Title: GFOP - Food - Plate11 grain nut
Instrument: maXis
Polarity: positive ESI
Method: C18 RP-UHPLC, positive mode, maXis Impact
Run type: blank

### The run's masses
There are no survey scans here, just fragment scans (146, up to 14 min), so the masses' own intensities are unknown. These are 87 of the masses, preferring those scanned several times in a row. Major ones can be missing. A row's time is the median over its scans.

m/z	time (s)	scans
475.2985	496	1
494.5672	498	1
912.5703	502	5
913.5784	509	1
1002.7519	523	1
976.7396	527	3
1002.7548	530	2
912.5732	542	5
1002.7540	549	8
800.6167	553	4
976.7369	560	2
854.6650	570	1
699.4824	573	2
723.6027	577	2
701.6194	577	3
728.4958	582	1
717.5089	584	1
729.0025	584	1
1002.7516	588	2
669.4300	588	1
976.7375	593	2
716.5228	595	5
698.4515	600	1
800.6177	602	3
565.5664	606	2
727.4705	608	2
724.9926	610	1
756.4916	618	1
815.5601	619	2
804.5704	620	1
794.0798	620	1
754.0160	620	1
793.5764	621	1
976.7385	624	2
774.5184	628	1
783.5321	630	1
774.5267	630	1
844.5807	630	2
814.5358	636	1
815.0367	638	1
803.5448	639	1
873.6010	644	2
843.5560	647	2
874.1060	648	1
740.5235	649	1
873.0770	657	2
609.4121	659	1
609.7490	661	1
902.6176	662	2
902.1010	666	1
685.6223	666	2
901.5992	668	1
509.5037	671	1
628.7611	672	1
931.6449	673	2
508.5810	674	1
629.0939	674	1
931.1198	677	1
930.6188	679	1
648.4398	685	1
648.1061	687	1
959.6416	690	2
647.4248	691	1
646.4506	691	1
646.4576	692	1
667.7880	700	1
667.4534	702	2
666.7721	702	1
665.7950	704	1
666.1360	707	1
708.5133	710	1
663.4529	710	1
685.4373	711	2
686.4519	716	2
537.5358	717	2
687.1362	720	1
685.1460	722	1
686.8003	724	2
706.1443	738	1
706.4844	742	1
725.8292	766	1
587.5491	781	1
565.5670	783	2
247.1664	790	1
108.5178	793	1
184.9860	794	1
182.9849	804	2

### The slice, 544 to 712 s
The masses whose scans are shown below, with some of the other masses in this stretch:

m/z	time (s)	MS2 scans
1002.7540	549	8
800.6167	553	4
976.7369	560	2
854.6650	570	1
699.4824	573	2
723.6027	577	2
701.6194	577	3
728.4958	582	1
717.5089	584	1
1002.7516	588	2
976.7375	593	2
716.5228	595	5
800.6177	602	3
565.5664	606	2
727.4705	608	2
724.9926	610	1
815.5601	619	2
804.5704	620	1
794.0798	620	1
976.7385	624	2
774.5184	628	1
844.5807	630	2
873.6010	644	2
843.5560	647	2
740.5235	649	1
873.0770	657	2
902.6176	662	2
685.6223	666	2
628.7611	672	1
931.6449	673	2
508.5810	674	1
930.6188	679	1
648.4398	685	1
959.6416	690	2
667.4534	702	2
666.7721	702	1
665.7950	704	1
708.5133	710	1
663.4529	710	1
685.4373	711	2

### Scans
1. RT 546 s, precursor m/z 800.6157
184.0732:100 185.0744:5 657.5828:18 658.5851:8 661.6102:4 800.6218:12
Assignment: Composition C45H87NO8P+; not identified further. Class: Glycerophospholipids.
Assigned peaks: 184.0732 = C5H15NO4P+; 657.5828 = C43H77O4+; 800.6218 = precursor

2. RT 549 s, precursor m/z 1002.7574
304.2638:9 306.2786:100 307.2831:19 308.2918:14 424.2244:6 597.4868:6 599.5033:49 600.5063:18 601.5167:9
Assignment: Likely formula C59H104NO9P ([M+H]+, ion C59H105NO9P+). Class: Glycerophospholipids.
Assigned peaks: 304.2638 = C20H34NO+; 306.2786 = C20H36NO+; 424.2244 = C22H35NO5P+; 599.5033 = C39H67O4+; 601.5167 = C39H69O4+

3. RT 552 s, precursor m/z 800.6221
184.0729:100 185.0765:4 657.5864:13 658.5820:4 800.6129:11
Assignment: Best ion formula, uncertain: C45H87NO8P+.
Assigned peaks: 184.0729 = C5H15NO4P+; 800.6129 = precursor

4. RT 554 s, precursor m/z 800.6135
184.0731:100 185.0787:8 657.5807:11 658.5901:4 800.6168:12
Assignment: Composition C45H87NO8P+; not identified further. Class: Glycerophospholipids.
Assigned peaks: 184.0731 = C5H15NO4P+; 657.5807 = C43H77O4+; 658.5901 = C39H81NO4P+ (C6H6O4 lost); 800.6168 = precursor

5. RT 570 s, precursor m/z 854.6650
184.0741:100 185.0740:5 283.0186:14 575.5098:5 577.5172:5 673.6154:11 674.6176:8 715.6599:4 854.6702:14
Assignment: Best ion formula, uncertain: C49H93NO8P+.
Assigned peaks: 184.0741 = C5H15NO4P+; 577.5172 = C37H69O4+; 673.6154 = C44H81O4+ (C5H12NO4P lost); 715.6599 = C47H87O4+ (C2H6NO4P lost); 854.6702 = precursor

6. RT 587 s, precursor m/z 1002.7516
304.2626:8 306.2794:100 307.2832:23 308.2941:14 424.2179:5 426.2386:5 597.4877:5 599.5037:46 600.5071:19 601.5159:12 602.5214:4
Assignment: Likely formula C59H104NO9P ([M+H]+, ion C59H105NO9P+). Class: Glycerophospholipids.
Assigned peaks: 304.2626 = C20H34NO+; 306.2794 = C20H36NO+; 308.2941 = C20H38NO+; 599.5037 = C39H67O4+

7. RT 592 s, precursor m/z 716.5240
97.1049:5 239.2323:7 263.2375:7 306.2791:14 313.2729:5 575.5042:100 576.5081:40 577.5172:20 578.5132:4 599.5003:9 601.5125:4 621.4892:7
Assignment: PE 34:2, C39H74NO8P, [M+H]+; phosphatidylethanolamine by its class-specific fragments.
Assigned peaks: 263.2375 = C18H31O+; 306.2791 = C20H36NO+; 313.2729 = C19H37O3+; 575.5042 = C37H67O4+ (C2H8NO4P lost); 577.5172 = C37H69O4+ (C2H6NO4P lost)

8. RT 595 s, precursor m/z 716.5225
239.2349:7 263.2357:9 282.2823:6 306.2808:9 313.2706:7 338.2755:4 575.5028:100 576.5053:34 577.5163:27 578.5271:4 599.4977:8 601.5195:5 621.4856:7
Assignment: [M+H]+ of PE 34:2, C39H74NO8P (rule-based lipid annotation).
Assigned peaks: 575.5028 = C37H67O4+ (C2H8NO4P lost); 621.4856 = C34H70O7P+ (C5H5NO lost)

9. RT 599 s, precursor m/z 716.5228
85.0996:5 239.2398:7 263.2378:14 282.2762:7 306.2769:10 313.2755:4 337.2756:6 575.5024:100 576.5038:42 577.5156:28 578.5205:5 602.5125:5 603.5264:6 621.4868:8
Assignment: Level 3: PE 34:2 | C39H74NO8P | [M+H]+.
Assigned peaks: 263.2378 = C18H31O+; 575.5024 = C37H67O4+ (C2H8NO4P lost); 621.4868 = C34H70O7P+ (C5H5NO lost)

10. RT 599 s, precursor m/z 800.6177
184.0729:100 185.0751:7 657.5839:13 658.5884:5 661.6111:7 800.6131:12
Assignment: Composition C45H87NO8P+; not identified further. Class: Glycerophospholipids.
Assigned peaks: 184.0729 = C5H15NO4P+; 657.5839 = C43H77O4+; 661.6111 = C43H81O4+ (C2H6NO4P lost); 800.6131 = precursor

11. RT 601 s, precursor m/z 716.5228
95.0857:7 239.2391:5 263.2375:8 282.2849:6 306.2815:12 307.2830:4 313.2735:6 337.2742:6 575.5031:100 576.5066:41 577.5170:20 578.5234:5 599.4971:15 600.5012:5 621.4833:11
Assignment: PE 34:2, C39H74NO8P, [M+H]+; phosphatidylethanolamine by its class-specific fragments. Sum composition; the individual chains are not resolved.
Assigned peaks: 95.0857 = C7H11+; 263.2375 = C18H31O+; 313.2735 = C19H37O3+; 337.2742 = C21H37O3+; 575.5031 = C37H67O4+ (C2H8NO4P lost); 577.5170 = C37H69O4+ (C2H6NO4P lost); 621.4833 = C34H70O7P+ (C5H5NO lost)

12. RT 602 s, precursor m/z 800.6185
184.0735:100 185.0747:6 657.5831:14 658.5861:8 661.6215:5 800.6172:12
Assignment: Composition C45H87NO8P+; not identified further. Class: Glycerophospholipids.
Assigned peaks: 184.0735 = C5H15NO4P+; 657.5831 = C43H77O4+; 800.6172 = precursor

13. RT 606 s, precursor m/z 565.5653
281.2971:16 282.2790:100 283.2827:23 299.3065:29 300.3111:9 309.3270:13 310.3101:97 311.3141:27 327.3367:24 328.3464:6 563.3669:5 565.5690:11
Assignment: Likely N-[2-(hexadecanoylamino)ethyl]octadecanamide, CCCCCCCCCCCCCCCCCC(=O)NCCNC(=O)CCCCCCCCCCCCCCC or a close isomer (C36H72N2O2, [M+H]+). Class: Fatty Acyls.
Assigned peaks: 282.2790 = C18H36NO+; 299.3065 = C18H39N2O+; 309.3270 = C20H41N2+; 310.3101 = C20H40NO+; 327.3367 = C20H43N2O+; 565.5690 = precursor

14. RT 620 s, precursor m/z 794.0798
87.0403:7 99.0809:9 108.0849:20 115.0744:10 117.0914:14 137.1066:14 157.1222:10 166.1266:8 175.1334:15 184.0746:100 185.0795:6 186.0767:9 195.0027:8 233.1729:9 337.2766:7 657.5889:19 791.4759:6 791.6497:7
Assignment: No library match. No confident formula. Small ions: 157.1222 C9H17O2+, 117.0914 C6H13O2+, 99.0809 C6H11O+.

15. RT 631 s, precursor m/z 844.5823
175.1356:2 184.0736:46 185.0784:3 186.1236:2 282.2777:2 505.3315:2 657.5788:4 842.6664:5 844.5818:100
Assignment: Precursor ion composition C49H83NO8P+; no structure assigned.
Assigned peaks: 184.0736 = C5H15NO4P+; 844.5818 = precursor

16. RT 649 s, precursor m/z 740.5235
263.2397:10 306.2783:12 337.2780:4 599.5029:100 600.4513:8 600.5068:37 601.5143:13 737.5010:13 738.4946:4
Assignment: [M+H]+ of PE 36:4, C41H74NO8P (rule-based lipid annotation).
Assigned peaks: 306.2783 = C20H36NO+; 599.5029 = C39H67O4+ (C2H8NO4P lost)

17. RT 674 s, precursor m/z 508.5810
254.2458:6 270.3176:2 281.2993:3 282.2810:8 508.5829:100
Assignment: Best ion formula, uncertain: C35H74N+. This scan alone may not settle the call.

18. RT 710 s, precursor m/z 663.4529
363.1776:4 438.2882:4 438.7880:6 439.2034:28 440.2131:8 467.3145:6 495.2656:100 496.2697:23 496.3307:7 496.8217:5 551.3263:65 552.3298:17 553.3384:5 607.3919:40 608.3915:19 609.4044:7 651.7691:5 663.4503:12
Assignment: [M+H]+, C42H63O4P, CC(C)(C)c1ccc(OP(=O)(Oc2ccc(C(C)(C)C)cc2C(C)(C)C)Oc2ccc(C(C)(C)C)cc2C(C)(C)C)c(C(C)(C)C)c1, Tris(2,4-di-tert-butylphenyl)phosphate [level 2]. Class: Organic acids and derivatives / Organic phosphoric acids and derivatives.
Assigned peaks: 439.2034 = C26H32O4P+; 495.2656 = C30H40O4P+ (C12H24 lost); 551.3263 = C34H48O4P+ (C8H16 lost); 607.3919 = C38H56O4P+ (C4H8 lost); 663.4503 = precursor

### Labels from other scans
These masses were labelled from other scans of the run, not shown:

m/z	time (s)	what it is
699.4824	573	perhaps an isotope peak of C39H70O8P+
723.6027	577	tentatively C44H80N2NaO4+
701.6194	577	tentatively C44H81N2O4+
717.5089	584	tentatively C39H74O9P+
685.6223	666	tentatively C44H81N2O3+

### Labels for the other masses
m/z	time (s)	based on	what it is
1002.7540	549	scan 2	probably C59H104NO9P [M+H]+
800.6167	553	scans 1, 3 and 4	C45H87NO8P+
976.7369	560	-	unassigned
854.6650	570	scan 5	tentatively C49H93NO8P+
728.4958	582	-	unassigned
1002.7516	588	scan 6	probably C59H104NO9P [M+H]+
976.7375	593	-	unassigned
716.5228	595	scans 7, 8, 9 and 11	PE 34:2, C39H74NO8P [M+H]+
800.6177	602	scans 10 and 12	C45H87NO8P+
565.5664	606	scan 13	likely N-[2-(hexadecanoylamino)ethyl]octadecanamide or an isomer, C36H72N2O2 [M+H]+, usually a lab contaminant
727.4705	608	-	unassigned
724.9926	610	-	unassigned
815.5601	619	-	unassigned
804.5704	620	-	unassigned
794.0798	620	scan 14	unassigned
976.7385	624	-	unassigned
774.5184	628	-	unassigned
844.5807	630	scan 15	C49H83NO8P+
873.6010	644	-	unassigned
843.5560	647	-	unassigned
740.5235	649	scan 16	PE 36:4, C41H74NO8P [M+H]+
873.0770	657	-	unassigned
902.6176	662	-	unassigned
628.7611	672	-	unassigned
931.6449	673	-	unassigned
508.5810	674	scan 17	tentatively C35H74N+
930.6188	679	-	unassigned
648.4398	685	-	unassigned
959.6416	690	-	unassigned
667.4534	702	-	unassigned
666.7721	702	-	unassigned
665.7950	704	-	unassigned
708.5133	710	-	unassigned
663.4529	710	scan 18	putatively Tris(2,4-di-tert-butylphenyl)phosphate, C42H63O4P [M+H]+, usually a lab contaminant
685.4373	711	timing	probably [M+Na]+ of the molecule that gives 663.4529 (putatively Tris(2,4-di-tert-butylphenyl)phosphate), usually a lab contaminant

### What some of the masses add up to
- At 710 s, 2 masses probably come from one molecule, putatively Tris(2,4-di-tert-butylphenyl)phosphate (C42H63O4P), usually a lab contaminant: 663.4529 [M+H]+ and 685.4373 [M+Na]+.